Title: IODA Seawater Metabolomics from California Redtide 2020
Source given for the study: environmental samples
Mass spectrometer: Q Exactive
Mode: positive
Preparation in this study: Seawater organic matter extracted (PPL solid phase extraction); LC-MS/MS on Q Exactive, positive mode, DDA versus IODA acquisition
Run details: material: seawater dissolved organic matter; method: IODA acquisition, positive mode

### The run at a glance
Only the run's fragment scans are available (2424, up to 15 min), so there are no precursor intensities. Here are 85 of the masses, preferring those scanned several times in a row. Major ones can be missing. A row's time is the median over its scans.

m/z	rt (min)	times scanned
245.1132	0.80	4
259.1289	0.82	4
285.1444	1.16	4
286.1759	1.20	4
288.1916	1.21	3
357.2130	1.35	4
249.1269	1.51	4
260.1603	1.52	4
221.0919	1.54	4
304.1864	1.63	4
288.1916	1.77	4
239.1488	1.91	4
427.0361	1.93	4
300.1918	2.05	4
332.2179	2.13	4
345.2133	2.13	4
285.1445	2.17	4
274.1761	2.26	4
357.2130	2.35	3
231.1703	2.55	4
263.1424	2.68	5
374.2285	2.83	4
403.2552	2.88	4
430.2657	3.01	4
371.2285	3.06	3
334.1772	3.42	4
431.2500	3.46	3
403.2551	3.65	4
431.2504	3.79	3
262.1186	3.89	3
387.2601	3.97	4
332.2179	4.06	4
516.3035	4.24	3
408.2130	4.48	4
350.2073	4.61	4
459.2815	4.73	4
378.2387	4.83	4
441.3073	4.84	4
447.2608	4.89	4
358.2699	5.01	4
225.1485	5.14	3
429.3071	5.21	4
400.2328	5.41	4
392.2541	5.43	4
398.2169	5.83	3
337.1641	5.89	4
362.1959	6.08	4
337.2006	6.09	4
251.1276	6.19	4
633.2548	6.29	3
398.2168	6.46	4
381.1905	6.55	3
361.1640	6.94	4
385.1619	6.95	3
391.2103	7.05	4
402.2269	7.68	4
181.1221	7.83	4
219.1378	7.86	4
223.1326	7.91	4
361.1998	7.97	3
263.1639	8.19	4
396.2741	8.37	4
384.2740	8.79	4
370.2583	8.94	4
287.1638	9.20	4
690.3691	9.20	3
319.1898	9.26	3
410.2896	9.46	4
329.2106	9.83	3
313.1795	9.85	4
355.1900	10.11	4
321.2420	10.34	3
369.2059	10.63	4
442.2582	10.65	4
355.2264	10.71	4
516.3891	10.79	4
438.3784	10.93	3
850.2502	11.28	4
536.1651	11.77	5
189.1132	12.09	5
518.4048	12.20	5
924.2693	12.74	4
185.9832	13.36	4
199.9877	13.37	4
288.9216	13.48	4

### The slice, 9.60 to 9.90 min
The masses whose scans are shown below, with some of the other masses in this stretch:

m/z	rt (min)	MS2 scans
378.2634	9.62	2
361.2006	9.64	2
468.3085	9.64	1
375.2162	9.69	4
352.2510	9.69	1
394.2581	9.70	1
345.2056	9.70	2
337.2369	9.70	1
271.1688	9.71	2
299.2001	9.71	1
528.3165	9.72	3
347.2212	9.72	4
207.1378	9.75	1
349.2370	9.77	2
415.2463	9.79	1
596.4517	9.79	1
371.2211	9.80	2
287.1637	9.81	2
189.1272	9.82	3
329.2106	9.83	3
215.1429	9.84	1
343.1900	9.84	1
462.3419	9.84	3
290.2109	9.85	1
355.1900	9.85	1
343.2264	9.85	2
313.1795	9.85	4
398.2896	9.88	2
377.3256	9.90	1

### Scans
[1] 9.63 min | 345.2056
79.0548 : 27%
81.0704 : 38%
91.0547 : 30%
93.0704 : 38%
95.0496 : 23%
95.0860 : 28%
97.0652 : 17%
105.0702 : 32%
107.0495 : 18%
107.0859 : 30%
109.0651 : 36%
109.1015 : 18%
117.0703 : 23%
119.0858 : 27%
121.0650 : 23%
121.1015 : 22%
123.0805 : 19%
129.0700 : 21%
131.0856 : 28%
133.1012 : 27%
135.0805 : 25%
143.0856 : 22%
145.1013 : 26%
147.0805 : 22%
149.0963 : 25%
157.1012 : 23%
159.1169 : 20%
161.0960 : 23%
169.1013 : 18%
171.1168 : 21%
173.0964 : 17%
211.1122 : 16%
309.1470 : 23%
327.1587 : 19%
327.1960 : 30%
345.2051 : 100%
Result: Composition C21H29O4+; not identified further. Confidence 1.00.
Peak formulas, by exact mass: m/z 79.0548 C6H7+; m/z 81.0704 C6H9+; m/z 91.0547 C7H7+; m/z 93.0704 C7H9+; m/z 95.0496 C6H7O+; m/z 95.0860 C7H11+; m/z 97.0652 C6H9O+; m/z 105.0702 C8H9+; m/z 107.0495 C7H7O+; m/z 107.0859 C8H11+; m/z 109.0651 C7H9O+; m/z 109.1015 C8H13+; m/z 117.0703 C9H9+; m/z 119.0858 C9H11+; m/z 121.0650 C8H9O+; m/z 121.1015 C9H13+; m/z 123.0805 C8H11O+; m/z 129.0700 C10H9+; m/z 131.0856 C10H11+; m/z 135.0805 C9H11O+; m/z 143.0856 C11H11+; m/z 149.0963 C10H13O+; m/z 157.1012 C12H13+; m/z 159.1169 C12H15+; m/z 161.0960 C11H13O+; m/z 169.1013 C13H13+; m/z 171.1168 C13H15+; m/z 173.0964 C12H13O+; m/z 211.1122 C15H15O+; m/z 327.1960 C21H27O3+ loss of H2O; m/z 345.2051 C21H29O4+ precursor

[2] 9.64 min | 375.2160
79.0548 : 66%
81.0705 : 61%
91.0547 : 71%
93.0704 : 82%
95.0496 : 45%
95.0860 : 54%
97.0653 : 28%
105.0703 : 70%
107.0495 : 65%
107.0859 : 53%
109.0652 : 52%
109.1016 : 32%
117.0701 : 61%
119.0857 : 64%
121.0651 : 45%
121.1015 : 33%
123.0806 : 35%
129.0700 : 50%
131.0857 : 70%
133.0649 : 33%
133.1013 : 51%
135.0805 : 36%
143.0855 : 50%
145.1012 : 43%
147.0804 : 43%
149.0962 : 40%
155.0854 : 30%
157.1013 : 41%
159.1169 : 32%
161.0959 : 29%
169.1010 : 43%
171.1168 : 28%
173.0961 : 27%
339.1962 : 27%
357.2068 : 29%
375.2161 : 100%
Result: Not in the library, but it fragments like Bufarenogin (CC12CCC(O)CC1CCC1C2C(=O)C(O)C2(C)C(c3ccc(=O)oc3)CCC12O) offset by -42.0106 = -C2H2O. 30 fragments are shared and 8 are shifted. Likely C22H30O5, observed as [M+H]+. Treat the relationship as a lead only.
Peak formulas, by exact mass: m/z 79.0548 C6H7+; m/z 81.0705 C6H9+; m/z 91.0547 C7H7+; m/z 93.0704 C7H9+; m/z 95.0496 C6H7O+; m/z 95.0860 C7H11+; m/z 105.0703 C8H9+; m/z 107.0495 C7H7O+; m/z 107.0859 C8H11+; m/z 109.0652 C7H9O+; m/z 109.1016 C8H13+; m/z 117.0701 C9H9+; m/z 119.0857 C9H11+; m/z 121.0651 C8H9O+; m/z 121.1015 C9H13+; m/z 129.0700 C10H9+; m/z 131.0857 C10H11+; m/z 133.0649 C9H9O+; m/z 135.0805 C9H11O+; m/z 143.0855 C11H11+; m/z 149.0962 C10H13O+; m/z 155.0854 C12H11+; m/z 157.1013 C12H13+; m/z 159.1169 C12H15+; m/z 161.0959 C11H13O+; m/z 169.1010 C13H13+; m/z 171.1168 C13H15+; m/z 173.0961 C12H13O+; m/z 357.2068 C22H29O4+ loss of H2O; m/z 375.2161 C22H31O5+ precursor

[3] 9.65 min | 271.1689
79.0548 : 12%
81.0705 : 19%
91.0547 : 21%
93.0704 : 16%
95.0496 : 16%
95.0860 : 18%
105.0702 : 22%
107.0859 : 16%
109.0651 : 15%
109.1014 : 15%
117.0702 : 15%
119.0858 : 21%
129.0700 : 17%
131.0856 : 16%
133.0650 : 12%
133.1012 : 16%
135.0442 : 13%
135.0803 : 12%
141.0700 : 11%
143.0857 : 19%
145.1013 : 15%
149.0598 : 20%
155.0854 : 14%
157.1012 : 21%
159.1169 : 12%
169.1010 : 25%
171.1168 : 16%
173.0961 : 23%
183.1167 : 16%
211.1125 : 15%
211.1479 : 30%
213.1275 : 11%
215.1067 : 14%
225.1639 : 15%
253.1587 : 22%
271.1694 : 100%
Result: Composition C18H23O2+; not identified further. Confidence 1.00.
Peak formulas, by exact mass: m/z 79.0548 C6H7+; m/z 81.0705 C6H9+; m/z 91.0547 C7H7+; m/z 93.0704 C7H9+; m/z 95.0496 C6H7O+; m/z 95.0860 C7H11+; m/z 105.0702 C8H9+; m/z 107.0859 C8H11+; m/z 109.0651 C7H9O+; m/z 109.1014 C8H13+; m/z 117.0702 C9H9+; m/z 119.0858 C9H11+; m/z 129.0700 C10H9+; m/z 131.0856 C10H11+; m/z 133.0650 C9H9O+; m/z 135.0442 C8H7O2+; m/z 135.0803 C9H11O+; m/z 141.0700 C11H9+; m/z 143.0857 C11H11+; m/z 149.0598 C9H9O2+; m/z 155.0854 C12H11+; m/z 157.1012 C12H13+; m/z 159.1169 C12H15+; m/z 169.1010 C13H13+; m/z 171.1168 C13H15+; m/z 173.0961 C12H13O+ loss of C6H10O; m/z 183.1167 C14H15+ loss of C4H8O2; m/z 211.1125 C15H15O+ loss of C3H8O; m/z 211.1479 C16H19+ loss of C2H4O2; m/z 213.1275 C15H17O+ loss of C3H6O; m/z 215.1067 C14H15O2+ loss of C4H8; m/z 225.1639 C17H21+ loss of CH2O2; m/z 253.1587 C18H21O+ loss of H2O; m/z 271.1694 C18H23O2+ precursor

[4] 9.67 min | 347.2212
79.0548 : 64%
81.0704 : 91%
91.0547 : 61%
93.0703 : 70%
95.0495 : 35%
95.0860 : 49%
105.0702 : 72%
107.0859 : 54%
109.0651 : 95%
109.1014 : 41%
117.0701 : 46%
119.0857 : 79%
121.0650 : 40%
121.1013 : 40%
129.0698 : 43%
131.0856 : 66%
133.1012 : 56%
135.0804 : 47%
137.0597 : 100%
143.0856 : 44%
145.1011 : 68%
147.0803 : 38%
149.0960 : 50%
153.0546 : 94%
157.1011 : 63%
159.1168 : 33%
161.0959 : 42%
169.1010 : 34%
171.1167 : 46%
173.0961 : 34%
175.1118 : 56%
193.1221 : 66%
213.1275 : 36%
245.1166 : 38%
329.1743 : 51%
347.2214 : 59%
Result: Composition C21H31O4+; not identified further. Confidence 1.00.
Peak formulas, by exact mass: m/z 79.0548 C6H7+; m/z 81.0704 C6H9+; m/z 91.0547 C7H7+; m/z 93.0703 C7H9+; m/z 95.0495 C6H7O+; m/z 95.0860 C7H11+; m/z 105.0702 C8H9+; m/z 107.0859 C8H11+; m/z 109.0651 C7H9O+; m/z 109.1014 C8H13+; m/z 117.0701 C9H9+; m/z 119.0857 C9H11+; m/z 121.0650 C8H9O+; m/z 121.1013 C9H13+; m/z 129.0698 C10H9+; m/z 131.0856 C10H11+; m/z 135.0804 C9H11O+; m/z 137.0597 C8H9O2+; m/z 143.0856 C11H11+; m/z 149.0960 C10H13O+; m/z 153.0546 C8H9O3+; m/z 157.1011 C12H13+; m/z 159.1168 C12H15+; m/z 161.0959 C11H13O+; m/z 169.1010 C13H13+; m/z 171.1167 C13H15+; m/z 173.0961 C12H13O+; m/z 175.1118 C12H15O+; m/z 193.1221 C12H17O2+; m/z 213.1275 C15H17O+; m/z 245.1166 C15H17O3+; m/z 347.2214 C21H31O4+ precursor

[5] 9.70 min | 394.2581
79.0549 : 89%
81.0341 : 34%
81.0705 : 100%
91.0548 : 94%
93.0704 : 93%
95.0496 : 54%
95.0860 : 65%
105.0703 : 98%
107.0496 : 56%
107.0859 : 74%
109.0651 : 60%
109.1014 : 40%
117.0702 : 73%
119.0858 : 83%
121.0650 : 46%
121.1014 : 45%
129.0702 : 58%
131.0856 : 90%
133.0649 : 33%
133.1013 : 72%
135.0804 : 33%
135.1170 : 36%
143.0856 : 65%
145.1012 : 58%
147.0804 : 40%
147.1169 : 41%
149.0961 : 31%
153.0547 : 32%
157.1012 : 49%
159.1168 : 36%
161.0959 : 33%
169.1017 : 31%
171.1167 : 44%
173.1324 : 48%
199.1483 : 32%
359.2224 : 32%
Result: Ion C22H36NO5+, likely [M+NH4]+ of C22H32O5; structure open. Confidence 0.95.
Peak formulas, by exact mass: m/z 79.0549 C6H7+; m/z 81.0341 C5H5O+; m/z 81.0705 C6H9+; m/z 91.0548 C7H7+; m/z 93.0704 C7H9+; m/z 95.0496 C6H7O+; m/z 95.0860 C7H11+; m/z 105.0703 C8H9+; m/z 107.0496 C7H7O+; m/z 107.0859 C8H11+; m/z 109.0651 C7H9O+; m/z 109.1014 C8H13+; m/z 117.0702 C9H9+; m/z 119.0858 C9H11+; m/z 121.0650 C8H9O+; m/z 121.1014 C9H13+; m/z 129.0702 C10H9+; m/z 131.0856 C10H11+; m/z 133.0649 C9H9O+; m/z 135.0804 C9H11O+; m/z 135.1170 C10H15+; m/z 143.0856 C11H11+; m/z 147.1169 C11H15+; m/z 149.0961 C10H13O+; m/z 153.0547 C8H9O3+; m/z 157.1012 C12H13+; m/z 159.1168 C12H15+; m/z 161.0959 C11H13O+; m/z 169.1017 C13H13+; m/z 171.1167 C13H15+; m/z 173.1324 C13H17+; m/z 199.1483 C15H19+; m/z 359.2224 C22H31O4+ loss of H2O + NH3

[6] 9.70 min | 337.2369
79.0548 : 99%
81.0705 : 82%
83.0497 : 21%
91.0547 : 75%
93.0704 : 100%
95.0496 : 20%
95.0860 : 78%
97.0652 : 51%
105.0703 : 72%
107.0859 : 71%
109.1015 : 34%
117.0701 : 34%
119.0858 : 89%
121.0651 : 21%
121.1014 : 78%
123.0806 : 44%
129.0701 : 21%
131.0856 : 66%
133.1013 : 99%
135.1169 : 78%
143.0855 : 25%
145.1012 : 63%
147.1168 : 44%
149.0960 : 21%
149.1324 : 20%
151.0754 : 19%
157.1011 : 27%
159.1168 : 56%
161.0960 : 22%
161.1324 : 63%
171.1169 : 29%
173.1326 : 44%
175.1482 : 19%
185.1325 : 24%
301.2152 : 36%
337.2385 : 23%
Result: Composition C20H33O4+; not identified further. Confidence 1.00.
Peak formulas, by exact mass: m/z 79.0548 C6H7+; m/z 81.0705 C6H9+; m/z 83.0497 C5H7O+; m/z 91.0547 C7H7+; m/z 93.0704 C7H9+; m/z 95.0496 C6H7O+; m/z 95.0860 C7H11+; m/z 97.0652 C6H9O+; m/z 105.0703 C8H9+; m/z 107.0859 C8H11+; m/z 109.1015 C8H13+; m/z 117.0701 C9H9+; m/z 119.0858 C9H11+; m/z 121.0651 C8H9O+; m/z 121.1014 C9H13+; m/z 123.0806 C8H11O+; m/z 129.0701 C10H9+; m/z 131.0856 C10H11+; m/z 135.1169 C10H15+; m/z 143.0855 C11H11+; m/z 147.1168 C11H15+; m/z 149.0960 C10H13O+; m/z 149.1324 C11H17+; m/z 151.0754 C9H11O2+; m/z 157.1011 C12H13+; m/z 159.1168 C12H15+; m/z 161.0960 C11H13O+; m/z 161.1324 C12H17+; m/z 171.1169 C13H15+; m/z 173.1326 C13H17+; m/z 175.1482 C13H19+; m/z 185.1325 C14H17+; m/z 301.2152 C20H29O2+ loss of 2 H2O; m/z 337.2385 C20H33O4+ precursor

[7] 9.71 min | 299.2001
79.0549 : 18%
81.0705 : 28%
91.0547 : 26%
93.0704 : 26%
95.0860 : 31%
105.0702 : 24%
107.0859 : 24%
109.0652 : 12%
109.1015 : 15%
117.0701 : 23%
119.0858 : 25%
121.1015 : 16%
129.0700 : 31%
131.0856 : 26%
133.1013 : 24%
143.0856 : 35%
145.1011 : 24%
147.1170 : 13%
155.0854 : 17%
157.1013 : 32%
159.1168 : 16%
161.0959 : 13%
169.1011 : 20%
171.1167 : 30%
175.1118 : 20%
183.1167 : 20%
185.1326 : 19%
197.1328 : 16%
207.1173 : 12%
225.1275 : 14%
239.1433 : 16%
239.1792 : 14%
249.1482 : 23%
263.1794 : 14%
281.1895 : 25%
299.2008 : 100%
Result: Composition C20H27O2+; not identified further. Confidence 1.00.
Peak formulas, by exact mass: m/z 79.0549 C6H7+; m/z 81.0705 C6H9+; m/z 91.0547 C7H7+; m/z 93.0704 C7H9+; m/z 95.0860 C7H11+; m/z 105.0702 C8H9+; m/z 107.0859 C8H11+; m/z 109.0652 C7H9O+; m/z 109.1015 C8H13+; m/z 117.0701 C9H9+; m/z 119.0858 C9H11+; m/z 121.1015 C9H13+; m/z 129.0700 C10H9+; m/z 131.0856 C10H11+; m/z 143.0856 C11H11+; m/z 147.1170 C11H15+; m/z 155.0854 C12H11+; m/z 157.1013 C12H13+; m/z 159.1168 C12H15+; m/z 161.0959 C11H13O+; m/z 169.1011 C13H13+; m/z 171.1167 C13H15+; m/z 175.1118 C12H15O+; m/z 183.1167 C14H15+; m/z 185.1326 C14H17+; m/z 197.1328 C15H17+; m/z 225.1275 C16H17O+ loss of C4H10O; m/z 239.1433 C17H19O+ loss of C3H8O; m/z 239.1792 C18H23+ loss of C2H4O2; m/z 263.1794 C20H23+ loss of 2 H2O; m/z 281.1895 C20H25O+ loss of H2O; m/z 299.2008 C20H27O2+ precursor

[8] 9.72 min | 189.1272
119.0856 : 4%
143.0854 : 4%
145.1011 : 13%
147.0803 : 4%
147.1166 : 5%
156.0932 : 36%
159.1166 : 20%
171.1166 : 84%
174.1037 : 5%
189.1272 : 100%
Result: Composition C13H17O+; not identified further. Confidence 1.00.
Peak formulas, by exact mass: m/z 119.0856 C9H11+ loss of C4H6O; m/z 143.0854 C11H11+ loss of C2H6O; m/z 147.1166 C11H15+ loss of C2H2O; m/z 156.0932 C12H12+•; m/z 159.1166 C12H15+ loss of CH2O; m/z 171.1166 C13H15+ loss of H2O; m/z 189.1272 C13H17O+ precursor

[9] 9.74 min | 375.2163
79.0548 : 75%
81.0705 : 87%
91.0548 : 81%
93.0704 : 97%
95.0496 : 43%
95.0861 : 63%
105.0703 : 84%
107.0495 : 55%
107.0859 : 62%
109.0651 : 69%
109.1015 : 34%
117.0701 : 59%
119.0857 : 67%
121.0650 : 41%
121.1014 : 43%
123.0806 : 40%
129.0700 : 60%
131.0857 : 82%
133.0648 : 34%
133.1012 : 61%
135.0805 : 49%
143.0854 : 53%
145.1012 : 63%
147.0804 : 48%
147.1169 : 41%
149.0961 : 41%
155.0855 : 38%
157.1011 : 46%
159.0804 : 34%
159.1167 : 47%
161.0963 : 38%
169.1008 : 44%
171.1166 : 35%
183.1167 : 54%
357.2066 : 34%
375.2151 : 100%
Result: Composition C22H31O5+; not identified further. Confidence 1.00.
Peak formulas, by exact mass: m/z 79.0548 C6H7+; m/z 81.0705 C6H9+; m/z 91.0548 C7H7+; m/z 93.0704 C7H9+; m/z 95.0496 C6H7O+; m/z 95.0861 C7H11+; m/z 105.0703 C8H9+; m/z 107.0495 C7H7O+; m/z 107.0859 C8H11+; m/z 109.0651 C7H9O+; m/z 109.1015 C8H13+; m/z 117.0701 C9H9+; m/z 119.0857 C9H11+; m/z 121.0650 C8H9O+; m/z 121.1014 C9H13+; m/z 123.0806 C8H11O+; m/z 129.0700 C10H9+; m/z 131.0857 C10H11+; m/z 133.0648 C9H9O+; m/z 135.0805 C9H11O+; m/z 143.0854 C11H11+; m/z 147.1169 C11H15+; m/z 149.0961 C10H13O+; m/z 155.0855 C12H11+; m/z 157.1011 C12H13+; m/z 159.0804 C11H11O+; m/z 159.1167 C12H15+; m/z 161.0963 C11H13O+; m/z 169.1008 C13H13+; m/z 171.1166 C13H15+; m/z 183.1167 C14H15+; m/z 357.2066 C22H29O4+ loss of H2O; m/z 375.2151 C22H31O5+ precursor

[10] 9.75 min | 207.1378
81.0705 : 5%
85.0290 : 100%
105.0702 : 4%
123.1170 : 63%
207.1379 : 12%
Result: Composition C13H19O2+; not identified further. Confidence 1.00.
Peak formulas, by exact mass: m/z 81.0705 C6H9+; m/z 85.0290 C4H5O2+; m/z 105.0702 C8H9+; m/z 123.1170 C9H15+ loss of C4H4O2; m/z 207.1379 C13H19O2+ precursor

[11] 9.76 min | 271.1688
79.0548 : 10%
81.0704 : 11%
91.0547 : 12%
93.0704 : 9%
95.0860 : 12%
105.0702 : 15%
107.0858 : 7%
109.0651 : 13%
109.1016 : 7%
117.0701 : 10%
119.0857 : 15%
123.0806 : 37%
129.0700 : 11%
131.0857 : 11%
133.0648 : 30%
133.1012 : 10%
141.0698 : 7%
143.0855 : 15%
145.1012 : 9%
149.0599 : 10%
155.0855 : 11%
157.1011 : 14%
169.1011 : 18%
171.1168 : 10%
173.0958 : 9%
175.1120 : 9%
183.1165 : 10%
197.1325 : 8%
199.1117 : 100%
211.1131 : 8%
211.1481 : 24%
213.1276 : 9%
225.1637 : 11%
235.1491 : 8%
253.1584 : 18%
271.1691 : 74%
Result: Composition C18H23O2+; not identified further. Confidence 1.00.
Peak formulas, by exact mass: m/z 79.0548 C6H7+; m/z 81.0704 C6H9+; m/z 91.0547 C7H7+; m/z 93.0704 C7H9+; m/z 95.0860 C7H11+; m/z 105.0702 C8H9+; m/z 107.0858 C8H11+; m/z 109.0651 C7H9O+; m/z 109.1016 C8H13+; m/z 117.0701 C9H9+; m/z 119.0857 C9H11+; m/z 123.0806 C8H11O+; m/z 129.0700 C10H9+; m/z 131.0857 C10H11+; m/z 133.0648 C9H9O+; m/z 141.0698 C11H9+; m/z 143.0855 C11H11+; m/z 149.0599 C9H9O2+; m/z 155.0855 C12H11+; m/z 157.1011 C12H13+; m/z 169.1011 C13H13+; m/z 171.1168 C13H15+; m/z 173.0958 C12H13O+ loss of C6H10O; m/z 175.1120 C12H15O+ loss of C6H8O; m/z 183.1165 C14H15+ loss of C4H8O2; m/z 197.1325 C15H17+ loss of C3H6O2; m/z 199.1117 C14H15O+ loss of C4H8O; m/z 211.1481 C16H19+ loss of C2H4O2; m/z 213.1276 C15H17O+ loss of C3H6O; m/z 225.1637 C17H21+ loss of CH2O2; m/z 235.1491 C18H19+ loss of 2 H2O; m/z 253.1584 C18H21O+ loss of H2O; m/z 271.1691 C18H23O2+ precursor

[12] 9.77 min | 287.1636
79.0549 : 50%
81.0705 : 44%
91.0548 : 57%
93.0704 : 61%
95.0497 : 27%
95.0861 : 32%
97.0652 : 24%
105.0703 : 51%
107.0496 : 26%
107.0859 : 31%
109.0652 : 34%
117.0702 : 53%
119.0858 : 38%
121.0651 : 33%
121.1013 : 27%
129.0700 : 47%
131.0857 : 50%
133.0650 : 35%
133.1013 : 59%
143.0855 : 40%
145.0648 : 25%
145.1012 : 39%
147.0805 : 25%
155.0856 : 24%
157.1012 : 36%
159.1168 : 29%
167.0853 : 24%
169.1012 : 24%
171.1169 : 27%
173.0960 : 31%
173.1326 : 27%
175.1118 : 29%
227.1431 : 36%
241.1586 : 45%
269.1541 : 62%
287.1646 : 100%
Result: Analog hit: 9-hydroxy-1,4a-dimethyl-7-propan-2-yl-2,3,4,9,10,10a-hexahydrophenanthrene-1-carboxylic acid | CC(C)c1ccc2c(c1)C(O)CC1C(C)(C(=O)O)CCCC21C | [M+H]+ | delta -30.0470 | -C2H6. 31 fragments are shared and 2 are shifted. So [M+H]+ of C18H22O3. Treat the relationship as a lead only.
Peak formulas, by exact mass: m/z 79.0549 C6H7+; m/z 81.0705 C6H9+; m/z 91.0548 C7H7+; m/z 93.0704 C7H9+; m/z 95.0497 C6H7O+; m/z 95.0861 C7H11+; m/z 105.0703 C8H9+; m/z 107.0859 C8H11+; m/z 117.0702 C9H9+; m/z 119.0858 C9H11+; m/z 121.0651 C8H9O+; m/z 121.1013 C9H13+; m/z 129.0700 C10H9+; m/z 131.0857 C10H11+; m/z 133.0650 C9H9O+; m/z 143.0855 C11H11+; m/z 145.0648 C10H9O+; m/z 155.0856 C12H11+; m/z 157.1012 C12H13+; m/z 159.1168 C12H15+; m/z 167.0853 C13H11+; m/z 169.1012 C13H13+; m/z 171.1169 C13H15+; m/z 173.0960 C12H13O+; m/z 173.1326 C13H17+; m/z 175.1118 C12H15O+; m/z 287.1646 C18H23O3+ precursor

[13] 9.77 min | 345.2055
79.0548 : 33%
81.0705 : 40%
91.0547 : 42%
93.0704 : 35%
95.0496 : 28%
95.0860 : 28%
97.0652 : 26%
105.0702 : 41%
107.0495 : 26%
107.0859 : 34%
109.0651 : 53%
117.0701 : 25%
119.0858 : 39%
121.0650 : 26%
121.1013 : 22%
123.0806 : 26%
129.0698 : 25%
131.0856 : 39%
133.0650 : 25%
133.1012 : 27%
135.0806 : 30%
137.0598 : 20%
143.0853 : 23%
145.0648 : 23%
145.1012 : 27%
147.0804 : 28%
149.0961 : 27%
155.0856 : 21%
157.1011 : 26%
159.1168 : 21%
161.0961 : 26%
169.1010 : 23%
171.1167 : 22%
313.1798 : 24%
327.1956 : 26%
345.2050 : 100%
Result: Composition C21H29O4+; not identified further. Confidence 1.00.
Peak formulas, by exact mass: m/z 79.0548 C6H7+; m/z 81.0705 C6H9+; m/z 91.0547 C7H7+; m/z 93.0704 C7H9+; m/z 95.0496 C6H7O+; m/z 95.0860 C7H11+; m/z 97.0652 C6H9O+; m/z 105.0702 C8H9+; m/z 107.0495 C7H7O+; m/z 107.0859 C8H11+; m/z 109.0651 C7H9O+; m/z 117.0701 C9H9+; m/z 119.0858 C9H11+; m/z 121.0650 C8H9O+; m/z 121.1013 C9H13+; m/z 123.0806 C8H11O+; m/z 129.0698 C10H9+; m/z 131.0856 C10H11+; m/z 133.0650 C9H9O+; m/z 135.0806 C9H11O+; m/z 137.0598 C8H9O2+; m/z 143.0853 C11H11+; m/z 145.0648 C10H9O+; m/z 149.0961 C10H13O+; m/z 155.0856 C12H11+; m/z 157.1011 C12H13+; m/z 159.1168 C12H15+; m/z 161.0961 C11H13O+; m/z 169.1010 C13H13+; m/z 171.1167 C13H15+; m/z 313.1798 C20H25O3+ loss of CH4O; m/z 327.1956 C21H27O3+ loss of H2O; m/z 345.2050 C21H29O4+ precursor

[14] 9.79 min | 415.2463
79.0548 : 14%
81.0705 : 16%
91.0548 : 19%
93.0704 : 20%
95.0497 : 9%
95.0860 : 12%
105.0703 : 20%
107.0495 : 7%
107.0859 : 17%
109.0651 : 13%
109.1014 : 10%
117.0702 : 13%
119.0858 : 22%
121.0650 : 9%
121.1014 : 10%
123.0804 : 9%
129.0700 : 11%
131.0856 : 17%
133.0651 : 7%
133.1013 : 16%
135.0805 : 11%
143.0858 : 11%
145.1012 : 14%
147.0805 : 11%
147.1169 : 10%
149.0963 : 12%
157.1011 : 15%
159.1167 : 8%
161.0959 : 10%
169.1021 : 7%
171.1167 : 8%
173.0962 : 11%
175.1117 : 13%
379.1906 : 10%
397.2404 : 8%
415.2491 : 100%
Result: Level 3: related to the [M+H]+ ion of Canrenoic acid, CC12CCC(=O)C=C1C=CC1C2CCC2(C)C1CCC2(O)CCC(=O)O, with +C3H4O (+56.0262 Da). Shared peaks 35, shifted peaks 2. Likely C25H34O5, observed as [M+H]+. The formula is firmer than the structure.
Peak formulas, by exact mass: m/z 79.0548 C6H7+; m/z 81.0705 C6H9+; m/z 91.0548 C7H7+; m/z 93.0704 C7H9+; m/z 95.0497 C6H7O+; m/z 95.0860 C7H11+; m/z 105.0703 C8H9+; m/z 107.0495 C7H7O+; m/z 107.0859 C8H11+; m/z 109.0651 C7H9O+; m/z 117.0702 C9H9+; m/z 119.0858 C9H11+; m/z 121.0650 C8H9O+; m/z 121.1014 C9H13+; m/z 123.0804 C8H11O+; m/z 129.0700 C10H9+; m/z 131.0856 C10H11+; m/z 133.0651 C9H9O+; m/z 135.0805 C9H11O+; m/z 143.0858 C11H11+; m/z 149.0963 C10H13O+; m/z 157.1011 C12H13+; m/z 159.1167 C12H15+; m/z 161.0959 C11H13O+; m/z 169.1021 C13H13+; m/z 171.1167 C13H15+; m/z 173.0962 C12H13O+; m/z 175.1117 C12H15O+; m/z 415.2491 C25H35O5+ precursor

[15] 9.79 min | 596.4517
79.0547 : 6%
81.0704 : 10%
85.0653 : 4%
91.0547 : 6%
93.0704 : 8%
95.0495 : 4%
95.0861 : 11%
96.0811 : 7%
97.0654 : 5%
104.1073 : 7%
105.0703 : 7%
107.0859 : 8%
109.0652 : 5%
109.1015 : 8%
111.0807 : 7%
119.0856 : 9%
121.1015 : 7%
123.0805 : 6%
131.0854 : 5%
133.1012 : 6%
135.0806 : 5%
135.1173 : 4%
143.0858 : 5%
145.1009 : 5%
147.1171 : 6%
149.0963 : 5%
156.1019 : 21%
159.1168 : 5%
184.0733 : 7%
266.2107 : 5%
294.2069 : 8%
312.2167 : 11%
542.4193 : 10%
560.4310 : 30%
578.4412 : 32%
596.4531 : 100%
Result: Composition C34H62NO7+; not identified further. Confidence 0.99.
Peak formulas, by exact mass: m/z 79.0547 C6H7+; m/z 81.0704 C6H9+; m/z 85.0653 C5H9O+; m/z 91.0547 C7H7+; m/z 93.0704 C7H9+; m/z 95.0495 C6H7O+; m/z 95.0861 C7H11+; m/z 96.0811 C6H10N+; m/z 97.0654 C6H9O+; m/z 104.1073 C5H14NO+; m/z 105.0703 C8H9+; m/z 107.0859 C8H11+; m/z 109.0652 C7H9O+; m/z 109.1015 C8H13+; m/z 111.0807 C7H11O+; m/z 119.0856 C9H11+; m/z 121.1015 C9H13+; m/z 123.0805 C8H11O+; m/z 131.0854 C10H11+; m/z 135.0806 C9H11O+; m/z 135.1173 C10H15+; m/z 143.0858 C11H11+; m/z 147.1171 C11H15+; m/z 149.0963 C10H13O+; m/z 156.1019 C8H14NO2+; m/z 159.1168 C12H15+; m/z 266.2107 C16H28NO2+; m/z 294.2069 C17H28NO3+; m/z 312.2167 C17H30NO4+; m/z 542.4193 C34H56NO4+ loss of 3 H2O; m/z 560.4310 C34H58NO5+ loss of 2 H2O; m/z 578.4412 C34H60NO6+ loss of H2O; m/z 596.4531 C34H62NO7+ precursor

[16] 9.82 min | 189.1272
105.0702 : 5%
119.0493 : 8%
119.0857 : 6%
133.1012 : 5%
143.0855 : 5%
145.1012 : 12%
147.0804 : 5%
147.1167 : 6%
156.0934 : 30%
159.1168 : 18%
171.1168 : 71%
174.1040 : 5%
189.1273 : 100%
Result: Composition C13H17O+; not identified further. Confidence 1.00.
Peak formulas, by exact mass: m/z 105.0702 C8H9+ loss of C5H8O; m/z 119.0493 C8H7O+ loss of C5H10; m/z 119.0857 C9H11+ loss of C4H6O; m/z 143.0855 C11H11+ loss of C2H6O; m/z 147.1167 C11H15+ loss of C2H2O; m/z 156.0934 C12H12+•; m/z 159.1168 C12H15+ loss of CH2O; m/z 171.1168 C13H15+ loss of H2O; m/z 189.1273 C13H17O+ precursor

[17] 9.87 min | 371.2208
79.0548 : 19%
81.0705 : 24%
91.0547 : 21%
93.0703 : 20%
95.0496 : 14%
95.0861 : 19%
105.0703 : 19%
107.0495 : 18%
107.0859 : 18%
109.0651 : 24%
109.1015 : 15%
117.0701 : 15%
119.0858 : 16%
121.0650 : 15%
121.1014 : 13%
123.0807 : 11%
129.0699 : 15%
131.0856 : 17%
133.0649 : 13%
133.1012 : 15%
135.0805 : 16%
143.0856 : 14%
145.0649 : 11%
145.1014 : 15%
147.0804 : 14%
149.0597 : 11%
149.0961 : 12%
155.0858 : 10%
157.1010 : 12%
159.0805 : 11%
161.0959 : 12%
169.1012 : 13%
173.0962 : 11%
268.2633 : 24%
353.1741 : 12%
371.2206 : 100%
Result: Composition C23H31O4+; not identified further. Confidence 1.00.
Peak formulas, by exact mass: m/z 79.0548 C6H7+; m/z 81.0705 C6H9+; m/z 91.0547 C7H7+; m/z 93.0703 C7H9+; m/z 95.0496 C6H7O+; m/z 95.0861 C7H11+; m/z 105.0703 C8H9+; m/z 107.0495 C7H7O+; m/z 107.0859 C8H11+; m/z 109.0651 C7H9O+; m/z 109.1015 C8H13+; m/z 117.0701 C9H9+; m/z 119.0858 C9H11+; m/z 121.0650 C8H9O+; m/z 121.1014 C9H13+; m/z 123.0807 C8H11O+; m/z 129.0699 C10H9+; m/z 131.0856 C10H11+; m/z 133.0649 C9H9O+; m/z 135.0805 C9H11O+; m/z 143.0856 C11H11+; m/z 145.0649 C10H9O+; m/z 149.0597 C9H9O2+; m/z 149.0961 C10H13O+; m/z 155.0858 C12H11+; m/z 157.1010 C12H13+; m/z 159.0805 C11H11O+; m/z 161.0959 C11H13O+; m/z 169.1012 C13H13+; m/z 173.0962 C12H13O+; m/z 371.2206 C23H31O4+ precursor

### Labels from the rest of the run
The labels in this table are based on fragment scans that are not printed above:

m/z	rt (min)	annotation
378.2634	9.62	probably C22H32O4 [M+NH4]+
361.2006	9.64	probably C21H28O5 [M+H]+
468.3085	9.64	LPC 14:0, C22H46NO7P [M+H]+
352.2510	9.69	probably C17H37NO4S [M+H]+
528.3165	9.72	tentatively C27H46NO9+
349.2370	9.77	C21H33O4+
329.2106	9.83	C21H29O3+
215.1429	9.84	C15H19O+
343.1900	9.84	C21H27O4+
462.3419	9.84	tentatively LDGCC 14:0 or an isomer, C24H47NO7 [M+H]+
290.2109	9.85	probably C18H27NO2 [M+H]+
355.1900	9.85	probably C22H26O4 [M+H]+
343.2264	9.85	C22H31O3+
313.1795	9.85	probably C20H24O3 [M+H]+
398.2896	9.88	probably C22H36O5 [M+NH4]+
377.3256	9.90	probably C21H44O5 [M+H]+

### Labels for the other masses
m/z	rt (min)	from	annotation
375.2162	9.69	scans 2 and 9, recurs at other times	probably C22H30O5 [M+H]+ (perhaps background, or a peak's tail)
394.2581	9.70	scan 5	probably C22H32O5 [M+NH4]+
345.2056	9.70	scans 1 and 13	C21H29O4+
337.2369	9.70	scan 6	C20H33O4+
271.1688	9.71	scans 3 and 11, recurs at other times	C18H23O2+ (perhaps background, or a peak's tail)
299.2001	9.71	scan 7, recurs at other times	C20H27O2+ (perhaps background, or a peak's tail)
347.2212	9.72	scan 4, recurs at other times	C21H31O4+ (perhaps background, or a peak's tail)
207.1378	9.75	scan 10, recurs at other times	C13H19O2+ (perhaps background, or a peak's tail)
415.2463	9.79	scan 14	probably C25H34O5 [M+H]+
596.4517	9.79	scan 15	C34H62NO7+
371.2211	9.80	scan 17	C23H31O4+
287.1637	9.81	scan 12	probably C18H22O3 [M+H]+
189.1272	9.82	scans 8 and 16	C13H17O+